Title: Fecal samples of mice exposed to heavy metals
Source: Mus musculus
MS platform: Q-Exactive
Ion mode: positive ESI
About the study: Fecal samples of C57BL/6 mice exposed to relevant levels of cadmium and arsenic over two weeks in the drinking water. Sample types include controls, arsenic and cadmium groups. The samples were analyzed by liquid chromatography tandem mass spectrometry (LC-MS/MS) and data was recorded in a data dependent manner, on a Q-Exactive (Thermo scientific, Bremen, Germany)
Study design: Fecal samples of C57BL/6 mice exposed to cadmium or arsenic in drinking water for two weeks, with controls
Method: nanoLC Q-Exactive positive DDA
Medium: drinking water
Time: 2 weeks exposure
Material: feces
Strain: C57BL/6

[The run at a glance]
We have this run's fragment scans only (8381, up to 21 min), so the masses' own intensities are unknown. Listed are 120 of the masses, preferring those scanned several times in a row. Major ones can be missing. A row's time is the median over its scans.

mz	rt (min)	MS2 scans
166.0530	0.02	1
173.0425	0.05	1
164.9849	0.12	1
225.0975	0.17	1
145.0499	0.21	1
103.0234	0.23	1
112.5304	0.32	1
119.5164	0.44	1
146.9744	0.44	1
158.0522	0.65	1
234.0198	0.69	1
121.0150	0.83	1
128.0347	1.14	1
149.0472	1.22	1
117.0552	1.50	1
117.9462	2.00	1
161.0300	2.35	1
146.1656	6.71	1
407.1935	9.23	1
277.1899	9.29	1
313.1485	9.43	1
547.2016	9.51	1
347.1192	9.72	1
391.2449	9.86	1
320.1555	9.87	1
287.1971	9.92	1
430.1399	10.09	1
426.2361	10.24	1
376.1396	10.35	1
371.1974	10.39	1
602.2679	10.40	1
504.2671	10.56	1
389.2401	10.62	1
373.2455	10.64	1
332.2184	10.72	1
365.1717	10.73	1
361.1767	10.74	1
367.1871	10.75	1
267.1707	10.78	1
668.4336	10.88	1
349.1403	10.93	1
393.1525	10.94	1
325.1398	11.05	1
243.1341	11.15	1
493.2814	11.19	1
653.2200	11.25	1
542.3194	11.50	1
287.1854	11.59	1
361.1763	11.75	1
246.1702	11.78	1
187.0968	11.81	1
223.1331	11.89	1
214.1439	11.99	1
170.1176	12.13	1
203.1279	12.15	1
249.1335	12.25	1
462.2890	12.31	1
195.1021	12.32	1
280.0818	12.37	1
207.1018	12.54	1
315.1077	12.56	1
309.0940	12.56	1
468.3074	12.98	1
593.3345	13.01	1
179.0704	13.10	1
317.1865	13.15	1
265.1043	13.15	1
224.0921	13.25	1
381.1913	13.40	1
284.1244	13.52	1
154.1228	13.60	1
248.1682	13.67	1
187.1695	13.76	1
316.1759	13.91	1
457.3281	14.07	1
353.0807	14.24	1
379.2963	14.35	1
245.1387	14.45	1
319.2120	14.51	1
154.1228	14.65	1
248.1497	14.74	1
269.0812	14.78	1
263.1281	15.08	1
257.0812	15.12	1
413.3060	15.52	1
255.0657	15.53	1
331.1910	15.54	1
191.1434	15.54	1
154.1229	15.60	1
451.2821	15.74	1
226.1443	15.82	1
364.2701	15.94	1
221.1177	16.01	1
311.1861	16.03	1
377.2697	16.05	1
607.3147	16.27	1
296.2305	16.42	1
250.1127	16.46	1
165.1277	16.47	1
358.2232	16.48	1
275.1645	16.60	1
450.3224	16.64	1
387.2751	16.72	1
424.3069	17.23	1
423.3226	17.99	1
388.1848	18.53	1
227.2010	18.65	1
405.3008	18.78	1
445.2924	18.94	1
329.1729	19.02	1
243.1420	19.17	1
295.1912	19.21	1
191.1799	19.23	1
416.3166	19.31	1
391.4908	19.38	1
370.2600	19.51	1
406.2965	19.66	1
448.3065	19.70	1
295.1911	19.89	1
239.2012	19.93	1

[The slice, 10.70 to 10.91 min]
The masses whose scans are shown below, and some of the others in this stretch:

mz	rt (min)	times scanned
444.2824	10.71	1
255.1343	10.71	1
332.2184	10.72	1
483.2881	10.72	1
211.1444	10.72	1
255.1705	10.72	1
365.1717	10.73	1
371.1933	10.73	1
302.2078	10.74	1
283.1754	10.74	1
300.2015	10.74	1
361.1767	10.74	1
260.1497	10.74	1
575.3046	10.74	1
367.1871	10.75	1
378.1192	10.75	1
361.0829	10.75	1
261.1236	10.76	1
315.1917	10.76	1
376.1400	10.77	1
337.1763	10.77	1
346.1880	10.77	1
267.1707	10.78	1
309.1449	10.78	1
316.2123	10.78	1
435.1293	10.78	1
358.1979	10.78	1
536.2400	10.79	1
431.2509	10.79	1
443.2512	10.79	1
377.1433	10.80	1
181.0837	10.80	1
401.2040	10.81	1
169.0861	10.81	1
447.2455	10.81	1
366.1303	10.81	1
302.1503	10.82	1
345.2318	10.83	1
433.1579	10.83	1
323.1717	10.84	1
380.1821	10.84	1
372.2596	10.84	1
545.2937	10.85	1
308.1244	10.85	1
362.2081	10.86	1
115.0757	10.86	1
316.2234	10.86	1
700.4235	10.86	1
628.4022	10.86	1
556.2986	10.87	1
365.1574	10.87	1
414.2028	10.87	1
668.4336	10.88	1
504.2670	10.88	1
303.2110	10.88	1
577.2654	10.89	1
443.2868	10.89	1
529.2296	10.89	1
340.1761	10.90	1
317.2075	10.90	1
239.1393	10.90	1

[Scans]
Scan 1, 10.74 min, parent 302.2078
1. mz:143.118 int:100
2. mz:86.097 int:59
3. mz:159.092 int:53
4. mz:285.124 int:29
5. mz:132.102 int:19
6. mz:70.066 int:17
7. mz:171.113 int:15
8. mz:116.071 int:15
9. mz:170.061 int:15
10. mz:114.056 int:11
Likely formula C14H27N3O4 ([M+H]+, ion C14H28N3O4+). (p = 0.91).
Peak assignments: 171.113: C8H15N2O2+ (C6H13NO2 lost) | 159.092: C10H11N2+ | 143.118: C7H15N2O+ (C7H13NO3 lost) | 132.102: C6H14NO2+ (C8H14N2O2 lost) | 116.071: C5H10NO2+ (C9H18N2O2 lost) | 114.056: C5H8NO2+ (C9H20N2O2 lost) | 86.097: C5H12N+ | 70.066: C4H8N+

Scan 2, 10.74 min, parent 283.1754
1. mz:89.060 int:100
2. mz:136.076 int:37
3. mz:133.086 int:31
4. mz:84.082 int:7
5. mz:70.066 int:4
Fragments with one fitting formula: 136.076 C8H10NO+, 133.086 C6H13O3+, 89.060 C4H9O2+, 84.082 C5H10N+. Formula: undetermined. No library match.

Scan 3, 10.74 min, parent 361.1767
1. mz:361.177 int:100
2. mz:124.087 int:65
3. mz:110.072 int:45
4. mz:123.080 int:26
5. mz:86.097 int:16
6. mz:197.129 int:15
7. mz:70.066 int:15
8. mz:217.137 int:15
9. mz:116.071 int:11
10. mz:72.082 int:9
Fragments with one fitting formula: 124.087 C6H10N3+, 116.071 C5H10NO2+, 110.072 C5H8N3+, 86.097 C5H12N+, 72.082 C4H10N+, 70.066 C4H8N+. Formula: undetermined. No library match.

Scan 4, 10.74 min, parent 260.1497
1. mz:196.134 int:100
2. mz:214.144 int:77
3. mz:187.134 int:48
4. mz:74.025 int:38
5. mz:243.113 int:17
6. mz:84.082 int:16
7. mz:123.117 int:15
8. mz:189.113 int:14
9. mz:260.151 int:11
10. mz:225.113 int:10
Likely formula C12H21NO5 ([M+H]+, ion C12H22NO5+). (p = 0.95).
Peak assignments: 260.151: C12H22NO5+ precursor | 225.113: C12H17O4+ (H2O + NH3 lost) | 214.144: C11H20NO3+ (CH2O2 lost) | 196.134: C11H18NO2+ (CH2O2 + H2O lost) | 189.113: C9H17O4+ (C3H5NO lost) | 187.134: C10H19O3+ (C2H3NO2 lost) | 123.117: C9H15+ (C3H7NO5 lost) | 84.082: C5H10N+ (C7H12O5 lost) | 74.025: C2H4NO2+ (C10H18O3 lost)

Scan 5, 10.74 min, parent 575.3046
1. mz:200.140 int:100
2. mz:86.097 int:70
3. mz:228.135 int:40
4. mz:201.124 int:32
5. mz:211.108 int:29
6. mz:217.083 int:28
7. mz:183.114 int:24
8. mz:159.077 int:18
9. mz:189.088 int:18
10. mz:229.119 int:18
Likely formula C24H42N6O10 ([M+H]+, ion C24H43N6O10+). (p = 0.94).
Peak assignments: 229.119: C10H17N2O4+ | 228.135: C10H18N3O3+ | 217.083: C8H13N2O5+ | 211.108: C10H15N2O3+ | 201.124: C9H17N2O3+ | 200.140: C9H18N3O2+ | 189.088: C7H13N2O4+ | 183.114: C9H15N2O2+ | 159.077: C6H11N2O3+ | 86.097: C5H12N+

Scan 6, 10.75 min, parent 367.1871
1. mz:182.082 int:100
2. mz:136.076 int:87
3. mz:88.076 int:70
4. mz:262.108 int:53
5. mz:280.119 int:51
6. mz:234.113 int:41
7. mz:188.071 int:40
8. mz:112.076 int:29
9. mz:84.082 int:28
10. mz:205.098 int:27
Likely formula C18H26N2O6 ([M+H]+, ion C18H27N2O6+). (p = 0.83).
Peak assignments: 280.119: C14H18NO5+ (C4H9NO lost) | 262.108: C14H16NO4+ (C4H11NO2 lost) | 234.113: C13H16NO3+ (C5H11NO3 lost) | 205.098: C11H13N2O2+ (C7H14O4 lost) | 188.071: C11H10NO2+ (C7H17NO4 lost) | 182.082: C9H12NO3+ (C9H15NO3 lost) | 136.076: C8H10NO+ | 112.076: C6H10NO+ | 88.076: C4H10NO+ | 84.082: C5H10N+

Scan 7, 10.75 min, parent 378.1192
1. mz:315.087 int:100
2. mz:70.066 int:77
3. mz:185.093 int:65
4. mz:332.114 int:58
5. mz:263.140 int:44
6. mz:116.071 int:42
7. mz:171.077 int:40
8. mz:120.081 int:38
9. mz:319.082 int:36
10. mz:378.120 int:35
Precursor loses CH2O2 to 332.114. Fragments with one fitting formula: 171.077 C7H11N2O3+, 120.081 C8H10N+, 116.071 C5H10NO2+, 70.066 C4H8N+. Formula: undetermined. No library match.

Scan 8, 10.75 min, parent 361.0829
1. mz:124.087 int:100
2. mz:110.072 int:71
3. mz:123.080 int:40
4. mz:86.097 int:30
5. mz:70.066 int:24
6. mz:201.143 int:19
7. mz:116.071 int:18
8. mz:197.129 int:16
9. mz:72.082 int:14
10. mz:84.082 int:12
Fragments with one fitting formula: 124.087 C6H10N3+, 116.071 C5H10NO2+, 110.072 C5H8N3+, 86.097 C5H12N+, 84.082 C5H10N+, 72.082 C4H10N+, 70.066 C4H8N+. Formula: undetermined. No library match.

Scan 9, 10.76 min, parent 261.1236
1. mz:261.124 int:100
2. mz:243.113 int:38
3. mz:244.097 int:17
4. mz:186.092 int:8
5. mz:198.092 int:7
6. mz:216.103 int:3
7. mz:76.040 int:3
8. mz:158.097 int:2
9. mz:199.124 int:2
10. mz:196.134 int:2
Likely formula C14H16N2O3 ([M+H]+, ion C14H17N2O3+). (p = 0.82).
Peak assignments: 261.124: C14H17N2O3+ precursor | 244.097: C14H14NO3+ (NH3 lost) | 243.113: C14H15N2O2+ (H2O lost) | 216.103: C13H14NO2+ (CH3NO lost) | 199.124: C13H15N2+ (CH2O3 lost) | 198.092: C13H12NO+ (CH5NO2 lost) | 186.092: C12H12NO+ (C2H5NO2 lost) | 158.097: C11H12N+ (C3H5NO3 lost) | 76.040: C2H6NO2+ (C12H11NO lost)

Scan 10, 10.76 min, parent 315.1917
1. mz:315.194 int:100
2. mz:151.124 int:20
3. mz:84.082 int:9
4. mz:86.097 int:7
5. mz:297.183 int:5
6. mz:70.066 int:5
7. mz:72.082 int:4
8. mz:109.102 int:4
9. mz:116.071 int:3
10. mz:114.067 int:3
Ion formula C15H27N2O5+; adduct and structure open. This ion alone may not settle the call. (p = 0.90).
Peak assignments: 315.194: C15H27N2O5+ precursor | 297.183: C15H25N2O4+ (H2O lost) | 151.124: C9H15N2+ (C6H12O5 lost) | 116.071: C5H10NO2+ (C10H17NO3 lost) | 109.102: C8H13+ | 86.097: C5H12N+ | 84.082: C5H10N+ | 72.082: C4H10N+ | 70.066: C4H8N+

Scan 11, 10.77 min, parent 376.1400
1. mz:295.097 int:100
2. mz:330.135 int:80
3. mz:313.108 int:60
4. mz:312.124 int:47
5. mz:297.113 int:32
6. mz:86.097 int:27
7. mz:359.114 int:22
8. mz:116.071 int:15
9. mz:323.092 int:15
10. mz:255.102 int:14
Ion formula C19H22NO7+; adduct and structure open. (p = 0.98).
Peak assignments: 359.114: C19H19O7+ (NH3 lost) | 330.135: C18H20NO5+ (CH2O2 lost) | 323.092: C19H15O5+ (2 H2O + NH3 lost) | 313.108: C18H17O5+ (CH5NO2 lost) | 312.124: C18H18NO4+ (CH2O2 + H2O lost) | 297.113: C18H17O4+ (CH5NO3 lost) | 295.097: C18H15O4+ | 255.102: C16H15O3+ (C3H7NO4 lost) | 116.071: C5H10NO2+ | 86.097: C5H12N+

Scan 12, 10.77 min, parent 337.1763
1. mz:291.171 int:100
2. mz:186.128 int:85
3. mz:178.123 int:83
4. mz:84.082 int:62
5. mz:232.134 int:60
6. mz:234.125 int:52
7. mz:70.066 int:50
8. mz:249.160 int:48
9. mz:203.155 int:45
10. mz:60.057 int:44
Likely formula C17H24N2O5 ([M+H]+, ion C17H25N2O5+). This scan alone may not settle the call. (p = 0.77).
Peak assignments: 291.171: C16H23N2O3+ (CH2O2 lost) | 249.160: C14H21N2O2+ (C3H4O3 lost) | 232.134: C14H18NO2+ (C3H7NO3 lost) | 203.155: C13H19N2+ (C4H6O5 lost) | 186.128: C13H16N+ (C4H9NO5 lost) | 178.123: C11H16NO+ (C6H9NO4 lost) | 84.082: C5H10N+ | 70.066: C4H8N+

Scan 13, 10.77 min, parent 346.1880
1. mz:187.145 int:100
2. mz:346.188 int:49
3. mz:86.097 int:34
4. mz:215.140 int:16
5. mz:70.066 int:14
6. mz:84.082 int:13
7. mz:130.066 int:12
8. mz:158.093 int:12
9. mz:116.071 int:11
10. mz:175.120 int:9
Tentative formulas, best first: C17H24N5O3+ 0.87. If right, neutral C17H23N5O3, [M+H]+. Assuming C17H24N5O3+: peaks explained: 215.140 C10H19N2O3+, 187.145 C9H19N2O2+, 175.120 C6H15N4O2+, 158.093 C6H12N3O2+, 130.066 C9H8N+, 116.071 C5H10NO2+, 86.097 C5H12N+, 84.082 C5H10N+, 70.066 C4H8N+. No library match.

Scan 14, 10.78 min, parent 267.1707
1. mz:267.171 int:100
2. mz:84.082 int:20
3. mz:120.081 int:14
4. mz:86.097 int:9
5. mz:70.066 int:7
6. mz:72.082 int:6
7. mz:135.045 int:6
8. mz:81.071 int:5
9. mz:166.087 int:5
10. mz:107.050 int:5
Best ion formula, uncertain: C14H23N2O3+. (p = 0.54).
Peak assignments: 267.171: C14H23N2O3+ precursor | 166.087: C9H12NO2+ (C5H11NO lost) | 135.045: C8H7O2+ (C6H16N2O lost) | 120.081: C8H10N+ (C6H13NO3 lost) | 107.050: C7H7O+ (C7H16N2O2 lost) | 86.097: C5H12N+ (C9H11NO3 lost) | 84.082: C5H10N+ (C9H13NO3 lost) | 81.071: C6H9+ (C8H14N2O3 lost) | 72.082: C4H10N+ (C10H13NO3 lost) | 70.066: C4H8N+ (C10H15NO3 lost)

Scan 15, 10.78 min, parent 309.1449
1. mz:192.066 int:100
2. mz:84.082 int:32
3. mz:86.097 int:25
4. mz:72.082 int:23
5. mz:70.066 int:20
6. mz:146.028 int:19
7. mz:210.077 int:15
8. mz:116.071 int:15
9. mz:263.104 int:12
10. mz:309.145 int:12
Likely formula C15H20N2O5 ([M+H]+, ion C15H21N2O5+). (p = 0.96).
Peak assignments: 309.145: C15H21N2O5+ precursor | 263.104: C13H15N2O4+ (C2H6O lost) | 210.077: C10H12NO4+ (C5H9NO lost) | 192.066: C10H10NO3+ (C5H11NO2 lost) | 116.071: C5H10NO2+ (C10H11NO3 lost) | 86.097: C5H12N+ | 84.082: C5H10N+ | 72.082: C4H10N+ | 70.066: C4H8N+

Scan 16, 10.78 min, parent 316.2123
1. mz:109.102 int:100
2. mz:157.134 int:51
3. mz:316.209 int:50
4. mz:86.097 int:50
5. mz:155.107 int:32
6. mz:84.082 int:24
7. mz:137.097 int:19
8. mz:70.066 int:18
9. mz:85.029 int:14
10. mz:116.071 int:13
A weak lead: CAR 9:1;O, C16H29NO5, [M+H]+. (p = 0.60).
Peak assignments: 155.107: C9H15O2+ (C7H15NO3 lost) | 137.097: C9H13O+ (C7H17NO4 lost) | 116.071: C5H10NO2+ | 109.102: C8H13+ | 86.097: C5H12N+ | 85.029: C4H5O2+ | 84.082: C5H10N+ | 70.066: C4H8N+

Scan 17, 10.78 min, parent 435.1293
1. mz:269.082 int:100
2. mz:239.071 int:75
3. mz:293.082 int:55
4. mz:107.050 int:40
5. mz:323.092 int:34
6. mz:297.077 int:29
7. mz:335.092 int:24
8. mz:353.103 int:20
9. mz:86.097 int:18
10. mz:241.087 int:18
Fragments with one fitting formula: 107.050 C7H7O+, 86.097 C5H12N+. Formula: undetermined. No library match.

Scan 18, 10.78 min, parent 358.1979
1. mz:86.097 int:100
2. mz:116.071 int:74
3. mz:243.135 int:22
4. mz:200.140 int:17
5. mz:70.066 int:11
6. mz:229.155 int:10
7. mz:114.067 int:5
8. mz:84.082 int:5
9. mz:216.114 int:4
Likely formula C16H27N3O6 ([M+H]+, ion C16H28N3O6+). (p = 0.94). Likely class: Carboxylic acids and derivatives.
Peak assignments: 243.135: C11H19N2O4+ (C5H9NO2 lost) | 229.155: C11H21N2O3+ (C5H7NO3 lost) | 200.140: C9H18N3O2+ (C7H10O4 lost) | 116.071: C5H10NO2+ | 114.067: C4H8N3O+ | 86.097: C5H12N+ | 84.082: C5H10N+ | 70.066: C4H8N+
Structure candidates for C16H27N3O6 [M+H]+, most likely first: 0.12 CCC(C)C(NC(=O)C(CO)NC(C)=O)C(=O)N1CCCC1C(=O)O (in silico) | 0.88 not listed

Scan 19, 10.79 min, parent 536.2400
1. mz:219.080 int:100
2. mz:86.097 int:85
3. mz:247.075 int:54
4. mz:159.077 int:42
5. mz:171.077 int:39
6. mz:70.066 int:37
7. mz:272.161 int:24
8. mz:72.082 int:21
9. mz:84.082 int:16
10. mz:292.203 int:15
Fragments with one fitting formula: 171.077 C7H11N2O3+, 159.077 C6H11N2O3+, 86.097 C5H12N+, 84.082 C5H10N+, 72.082 C4H10N+, 70.066 C4H8N+. Tentative formulas, best first: C29H34N3O7+ 0.32. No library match.

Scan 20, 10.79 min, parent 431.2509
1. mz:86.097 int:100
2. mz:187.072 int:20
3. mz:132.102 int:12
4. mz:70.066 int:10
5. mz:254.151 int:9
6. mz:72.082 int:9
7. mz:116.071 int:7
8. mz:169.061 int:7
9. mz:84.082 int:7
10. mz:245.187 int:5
Likely formula C19H34N4O7 ([M+H]+, ion C19H35N4O7+). (p = 0.91).
Peak assignments: 254.151: C12H20N3O3+ (C7H15NO4 lost) | 245.187: C12H25N2O3+ (C7H10N2O4 lost) | 187.072: C7H11N2O4+ | 169.061: C7H9N2O3+ | 132.102: C6H14NO2+ | 116.071: C5H10NO2+ | 86.097: C5H12N+ | 84.082: C5H10N+ | 72.082: C4H10N+ | 70.066: C4H8N+

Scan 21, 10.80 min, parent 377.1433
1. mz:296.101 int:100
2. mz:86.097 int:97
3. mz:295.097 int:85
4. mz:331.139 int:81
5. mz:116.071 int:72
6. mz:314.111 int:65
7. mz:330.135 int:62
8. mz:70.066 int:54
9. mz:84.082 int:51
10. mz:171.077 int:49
Best ion formula, uncertain: C19H22NO7+. The selected precursor is its M+1 isotope peak. (p = 0.90)

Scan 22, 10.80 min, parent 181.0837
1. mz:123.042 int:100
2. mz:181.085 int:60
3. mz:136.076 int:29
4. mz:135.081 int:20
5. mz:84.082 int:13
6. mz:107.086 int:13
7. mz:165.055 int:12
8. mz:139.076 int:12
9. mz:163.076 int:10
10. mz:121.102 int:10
Fragments with one fitting formula: 136.076 C8H10NO+. Formula: undetermined. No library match.

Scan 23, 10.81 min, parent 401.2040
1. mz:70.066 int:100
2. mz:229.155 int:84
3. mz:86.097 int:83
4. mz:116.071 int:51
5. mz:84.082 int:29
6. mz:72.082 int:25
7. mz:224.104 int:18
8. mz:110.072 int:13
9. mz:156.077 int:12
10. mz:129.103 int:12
Likely formula C17H28N4O7 ([M+H]+, ion C17H29N4O7+). (p = 0.97).
Peak assignments: 229.155: C11H21N2O3+ (C6H8N2O4 lost) | 224.104: C10H14N3O3+ (C7H15NO4 lost) | 156.077: C6H10N3O2+ | 129.103: C6H13N2O+ | 116.071: C5H10NO2+ | 110.072: C5H8N3+ | 86.097: C5H12N+ | 84.082: C5H10N+ | 72.082: C4H10N+ | 70.066: C4H8N+

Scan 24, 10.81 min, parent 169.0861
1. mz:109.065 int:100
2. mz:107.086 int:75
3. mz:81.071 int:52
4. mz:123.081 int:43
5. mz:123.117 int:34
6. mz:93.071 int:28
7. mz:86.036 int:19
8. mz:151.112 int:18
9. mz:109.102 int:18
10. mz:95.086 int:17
Likely formula C9H12O3 ([M+H]+, ion C9H13O3+). (p = 0.77).
Peak assignments: 123.081: C8H11O+ (CH2O2 lost) | 109.065: C7H9O+ (C2H4O2 lost) | 107.086: C8H11+ (CH2O3 lost) | 95.086: C7H11+ (C2H2O3 lost) | 93.071: C7H9+ (C2H4O3 lost) | 81.071: C6H9+ (C3H4O3 lost)

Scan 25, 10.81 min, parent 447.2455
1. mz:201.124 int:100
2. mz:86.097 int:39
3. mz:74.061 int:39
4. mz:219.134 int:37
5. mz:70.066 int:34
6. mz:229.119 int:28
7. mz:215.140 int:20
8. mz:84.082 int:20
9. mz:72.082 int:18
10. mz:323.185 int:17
Likely formula C19H34N4O8 ([M+H]+, ion C19H35N4O8+). (p = 0.94). Likely class: Polypeptides.
Peak assignments: 323.185: C16H25N3O4+• | 229.119: C10H17N2O4+ | 219.134: C9H19N2O4+ | 215.140: C10H19N2O3+ | 201.124: C9H17N2O3+ | 86.097: C5H12N+ | 84.082: C5H10N+ | 74.061: C3H8NO+ | 72.082: C4H10N+ | 70.066: C4H8N+

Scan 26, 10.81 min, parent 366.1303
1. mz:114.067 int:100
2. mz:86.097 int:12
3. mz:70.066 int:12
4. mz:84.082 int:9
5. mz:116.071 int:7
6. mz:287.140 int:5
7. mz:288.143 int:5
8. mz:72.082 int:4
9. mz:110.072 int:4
Tentative formulas, best first: C16H20N3O7+ 0.89. If right, neutral C16H19N3O7, [M+H]+. Assuming C16H20N3O7+: fragments: 114.067 C4H8N3O+, 110.072 C5H8N3+, 86.097 C5H12N+, 84.082 C5H10N+, 72.082 C4H10N+, 70.066 C4H8N+. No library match.

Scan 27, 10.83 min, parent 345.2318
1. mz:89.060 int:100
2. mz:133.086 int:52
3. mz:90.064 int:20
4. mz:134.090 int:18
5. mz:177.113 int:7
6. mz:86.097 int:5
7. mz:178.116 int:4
Fragments with one fitting formula: 133.086 C6H13O3+, 89.060 C4H9O2+, 86.097 C5H12N+. Formula: undetermined. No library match.

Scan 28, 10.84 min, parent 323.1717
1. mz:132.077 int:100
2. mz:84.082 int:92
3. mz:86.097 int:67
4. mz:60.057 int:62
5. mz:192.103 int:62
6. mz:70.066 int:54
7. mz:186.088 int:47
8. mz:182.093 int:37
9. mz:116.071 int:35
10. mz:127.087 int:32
Fragments with one fitting formula: 127.087 C6H11N2O+, 116.071 C5H10NO2+, 86.097 C5H12N+, 84.082 C5H10N+, 70.066 C4H8N+. Tentative formulas, best first: C15H23N4O4+ 0.44. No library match.

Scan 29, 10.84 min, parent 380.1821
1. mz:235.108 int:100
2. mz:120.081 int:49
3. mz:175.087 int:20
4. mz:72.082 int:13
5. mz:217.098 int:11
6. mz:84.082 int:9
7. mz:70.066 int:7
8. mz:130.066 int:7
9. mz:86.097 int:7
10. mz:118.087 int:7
[M+H]+ of C18H25N3O6; a weak lead is Asp-Phe-Val, CC(C)C(NC(=O)C(Cc1ccccc1)NC(=O)C(N)CC(=O)O)C(=O)O or something close to it. (p = 0.52).
Peak assignments: 235.108: C12H15N2O3+ (C6H11NO3 lost) | 217.098: C12H13N2O2+ (C6H13NO4 lost) | 175.087: C10H11N2O+ | 130.066: C9H8N+ | 120.081: C8H10N+ | 118.087: C5H12NO2+ | 86.097: C5H12N+ | 84.082: C5H10N+ | 72.082: C4H10N+ | 70.066: C4H8N+
Structure candidates for C18H25N3O6 [M+H]+, most likely first: 0.30 Asp-Phe-Val, CC(C)C(NC(=O)C(Cc1ccccc1)NC(=O)C(N)CC(=O)O)C(=O)O | 0.70 not listed

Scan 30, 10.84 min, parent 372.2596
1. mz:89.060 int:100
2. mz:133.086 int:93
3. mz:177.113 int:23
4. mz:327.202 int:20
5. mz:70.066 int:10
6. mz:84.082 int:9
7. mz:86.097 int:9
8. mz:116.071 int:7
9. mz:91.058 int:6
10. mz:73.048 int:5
Likely formula C16H34O8 ([M+NH4]+, ion C16H38NO8+). (p = 0.83).
Peak assignments: 327.202: C14H31O8+ (C2H7N lost) | 177.113: C8H17O4+ | 133.086: C6H13O3+ | 89.060: C4H9O2+

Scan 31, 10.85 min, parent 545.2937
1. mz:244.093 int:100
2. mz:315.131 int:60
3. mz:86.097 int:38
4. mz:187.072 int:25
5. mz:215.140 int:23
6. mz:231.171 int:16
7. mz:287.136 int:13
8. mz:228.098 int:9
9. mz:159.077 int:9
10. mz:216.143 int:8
Likely formula C23H40N6O9 ([M+H]+, ion C23H41N6O9+). (p = 0.99).
Peak assignments: 315.131: C12H19N4O6+ | 244.093: C7H12N6O4+• | 231.171: C11H23N2O3+ | 228.098: C9H14N3O4+ | 215.140: C10H19N2O3+ | 187.072: C7H11N2O4+ | 159.077: C6H11N2O3+ | 86.097: C5H12N+

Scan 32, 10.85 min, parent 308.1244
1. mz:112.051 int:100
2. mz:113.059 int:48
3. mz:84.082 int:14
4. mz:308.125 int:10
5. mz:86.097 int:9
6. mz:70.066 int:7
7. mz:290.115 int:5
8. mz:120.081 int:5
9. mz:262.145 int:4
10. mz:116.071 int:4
Likely formula C14H17N3O5 ([M+H]+, ion C14H18N3O5+). (p = 0.81).
Peak assignments: 308.125: C14H18N3O5+ precursor | 290.115: C14H16N3O4+ (H2O lost) | 120.081: C8H10N+ (C6H8N2O5 lost) | 116.071: C5H10NO2+ (C9H8N2O3 lost) | 112.051: C4H6N3O+ (C10H12O4 lost) | 86.097: C5H12N+ | 84.082: C5H10N+ | 70.066: C4H8N+

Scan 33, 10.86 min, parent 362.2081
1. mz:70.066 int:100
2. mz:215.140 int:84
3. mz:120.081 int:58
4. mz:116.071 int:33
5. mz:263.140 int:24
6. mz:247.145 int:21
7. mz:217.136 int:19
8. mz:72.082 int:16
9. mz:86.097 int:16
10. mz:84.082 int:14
Best ion formula, uncertain: C19H28N3O4+. (p = 0.52).
Peak assignments: 263.140: C14H19N2O3+ (C5H9NO lost) | 247.145: C14H19N2O2+ (C5H9NO2 lost) | 215.140: C10H19N2O3+ (C9H9NO lost) | 120.081: C8H10N+ | 116.071: C5H10NO2+ | 86.097: C5H12N+ | 84.082: C5H10N+ | 72.082: C4H10N+ | 70.066: C4H8N+

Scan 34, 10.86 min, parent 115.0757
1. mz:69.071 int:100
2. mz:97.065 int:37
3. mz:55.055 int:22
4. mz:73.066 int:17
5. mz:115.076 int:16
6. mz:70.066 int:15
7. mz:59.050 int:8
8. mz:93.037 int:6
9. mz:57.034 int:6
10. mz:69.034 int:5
Precursor loses H2O to 97.065, C2H2O to 73.066, CH2O2 to 69.071, C2H4O2 to 55.055. Fragments with one fitting formula: 97.065 C6H9O+, 73.066 C4H9O+, 70.066 C4H8N+, 69.071 C5H9+, 69.034 C4H5O+. Formula: undetermined. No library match.

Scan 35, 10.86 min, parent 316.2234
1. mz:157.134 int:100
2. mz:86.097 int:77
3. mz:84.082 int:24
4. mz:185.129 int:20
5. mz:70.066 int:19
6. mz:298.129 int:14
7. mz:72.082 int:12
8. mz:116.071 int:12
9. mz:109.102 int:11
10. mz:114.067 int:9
Best ion formula, uncertain: C15H30N3O4+. The call may need more than this one scan. (p = 0.59).
Peak assignments: 185.129: C9H17N2O2+ (C6H13NO2 lost) | 157.134: C8H17N2O+ (C7H13NO3 lost) | 116.071: C5H10NO2+ | 114.067: C4H8N3O+ | 109.102: C8H13+ | 86.097: C5H12N+ | 84.082: C5H10N+ | 72.082: C4H10N+ | 70.066: C4H8N+
Structure candidates for C15H29N3O4 [M+H]+, most likely first: 0.21 CC(C)C(N)C(=O)NC(C(=O)NC(C(=O)O)C(C)C)C(C)C | 0.79 not listed

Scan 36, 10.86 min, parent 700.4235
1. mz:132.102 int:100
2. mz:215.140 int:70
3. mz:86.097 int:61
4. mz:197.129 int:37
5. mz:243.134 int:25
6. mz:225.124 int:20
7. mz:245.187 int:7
Fragments with one fitting formula: 132.102 C6H14NO2+, 86.097 C5H12N+. Formula: undetermined. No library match.

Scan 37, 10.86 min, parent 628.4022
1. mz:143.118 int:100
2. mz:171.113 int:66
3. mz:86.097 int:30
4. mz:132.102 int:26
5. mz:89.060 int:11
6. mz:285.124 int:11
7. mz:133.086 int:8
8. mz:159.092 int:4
Fragments with one fitting formula: 133.086 C6H13O3+, 132.102 C6H14NO2+, 89.060 C4H9O2+, 86.097 C5H12N+. Formula: undetermined. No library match.

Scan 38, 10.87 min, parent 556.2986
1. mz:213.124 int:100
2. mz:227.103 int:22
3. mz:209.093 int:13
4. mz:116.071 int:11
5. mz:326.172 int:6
Likely formula C25H41N5O9 ([M+H]+, ion C25H42N5O9+). (p = 0.98).
Peak assignments: 326.172: C15H24N3O5+ | 213.124: C10H17N2O3+ | 209.093: C10H13N2O3+ | 116.071: C5H10NO2+
Structure candidates for C25H41N5O9 [M+H]+, most likely first: 0.21 CC(=O)NC(C(=O)NC(C(=O)NC(C(=O)N1CCCC1C(=O)N1CCCC1C(=O)O)C(C)C)C(C)O)C(C)O (in silico) | 0.79 not listed

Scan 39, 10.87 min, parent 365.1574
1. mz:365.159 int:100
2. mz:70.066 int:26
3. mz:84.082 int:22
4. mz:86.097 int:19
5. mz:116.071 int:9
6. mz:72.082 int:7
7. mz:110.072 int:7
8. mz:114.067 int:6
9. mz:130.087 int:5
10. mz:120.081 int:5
Fragments with one fitting formula: 130.087 C6H12NO2+, 120.081 C8H10N+, 116.071 C5H10NO2+, 114.067 C4H8N3O+, 110.072 C5H8N3+, 86.097 C5H12N+, 84.082 C5H10N+, 72.082 C4H10N+, 70.066 C4H8N+. Tentative formulas, best first: C15H21N6O5+ 0.31. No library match.

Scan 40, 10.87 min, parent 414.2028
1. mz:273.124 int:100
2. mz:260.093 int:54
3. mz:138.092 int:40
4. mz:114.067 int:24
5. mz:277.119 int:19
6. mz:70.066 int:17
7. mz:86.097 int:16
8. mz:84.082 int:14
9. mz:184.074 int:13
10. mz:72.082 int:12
Likely formula C22H27N3O5 ([M+H]+, ion C22H28N3O5+). This scan alone may not settle the call. (p = 0.72).
Peak assignments: 277.119: C14H17N2O4+ (C8H11NO lost) | 273.124: C15H17N2O3+ (C7H11NO2 lost) | 260.093: C14H14NO4+ (C8H14N2O lost) | 138.092: C8H12NO+ | 114.067: C4H8N3O+ | 86.097: C5H12N+ | 84.082: C5H10N+ | 72.082: C4H10N+ | 70.066: C4H8N+

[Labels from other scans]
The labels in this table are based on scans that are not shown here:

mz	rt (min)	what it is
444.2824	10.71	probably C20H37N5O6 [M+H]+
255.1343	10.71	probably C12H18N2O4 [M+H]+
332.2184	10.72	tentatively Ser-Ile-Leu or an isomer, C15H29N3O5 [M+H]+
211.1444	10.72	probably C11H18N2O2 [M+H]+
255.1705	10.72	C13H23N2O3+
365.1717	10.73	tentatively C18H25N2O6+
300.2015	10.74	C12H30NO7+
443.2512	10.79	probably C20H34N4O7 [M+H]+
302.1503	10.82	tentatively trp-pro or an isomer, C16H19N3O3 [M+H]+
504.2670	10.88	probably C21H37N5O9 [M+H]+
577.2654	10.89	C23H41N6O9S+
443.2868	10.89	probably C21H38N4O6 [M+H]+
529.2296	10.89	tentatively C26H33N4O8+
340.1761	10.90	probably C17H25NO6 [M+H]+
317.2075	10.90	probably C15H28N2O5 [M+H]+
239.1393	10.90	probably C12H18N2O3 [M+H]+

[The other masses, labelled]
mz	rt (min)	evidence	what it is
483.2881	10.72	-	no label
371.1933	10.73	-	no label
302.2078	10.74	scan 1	probably C14H27N3O4 [M+H]+
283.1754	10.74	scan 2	no label
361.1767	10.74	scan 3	no label
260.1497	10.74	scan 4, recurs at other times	probably C12H21NO5 [M+H]+ (perhaps background, or a peak's tail)
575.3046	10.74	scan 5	probably C24H42N6O10 [M+H]+
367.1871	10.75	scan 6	probably C18H26N2O6 [M+H]+
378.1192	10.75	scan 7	no label
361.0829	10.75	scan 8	no label
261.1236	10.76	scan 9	probably C14H16N2O3 [M+H]+
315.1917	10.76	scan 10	probably C15H27N2O5+
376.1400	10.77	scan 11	C19H22NO7+
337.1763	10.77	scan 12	probably C17H24N2O5 [M+H]+
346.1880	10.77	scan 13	no label
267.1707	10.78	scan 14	tentatively C14H23N2O3+
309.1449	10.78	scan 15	probably C15H20N2O5 [M+H]+
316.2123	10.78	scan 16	tentatively CAR 9:1;O, C16H29NO5 [M+H]+
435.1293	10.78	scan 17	no label
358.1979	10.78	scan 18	probably C16H27N3O6 [M+H]+
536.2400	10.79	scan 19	no label
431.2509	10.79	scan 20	probably C19H34N4O7 [M+H]+
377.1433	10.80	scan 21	perhaps an isotope peak of C19H22NO7+
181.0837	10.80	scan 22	no label
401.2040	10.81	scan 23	probably C17H28N4O7 [M+H]+
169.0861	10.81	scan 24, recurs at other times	probably C9H12O3 [M+H]+ (perhaps background, or a peak's tail)
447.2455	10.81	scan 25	probably C19H34N4O8 [M+H]+
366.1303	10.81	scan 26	no label
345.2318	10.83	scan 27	no label
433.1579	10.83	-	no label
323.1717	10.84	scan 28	no label
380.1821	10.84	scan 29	tentatively Asp-Phe-Val or an isomer, C18H25N3O6 [M+H]+
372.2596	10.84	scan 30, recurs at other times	probably C16H34O8 [M+NH4]+ (perhaps background, or a peak's tail)
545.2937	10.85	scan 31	probably C23H40N6O9 [M+H]+
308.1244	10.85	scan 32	probably C14H17N3O5 [M+H]+
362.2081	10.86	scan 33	tentatively C19H28N3O4+
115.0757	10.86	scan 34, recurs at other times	no label (perhaps background, or a peak's tail)
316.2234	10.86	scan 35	tentatively C15H30N3O4+
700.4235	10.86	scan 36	no label
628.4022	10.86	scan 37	no label
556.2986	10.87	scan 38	probably C25H41N5O9 [M+H]+
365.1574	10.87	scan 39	no label
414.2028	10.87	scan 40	probably C22H27N3O5 [M+H]+
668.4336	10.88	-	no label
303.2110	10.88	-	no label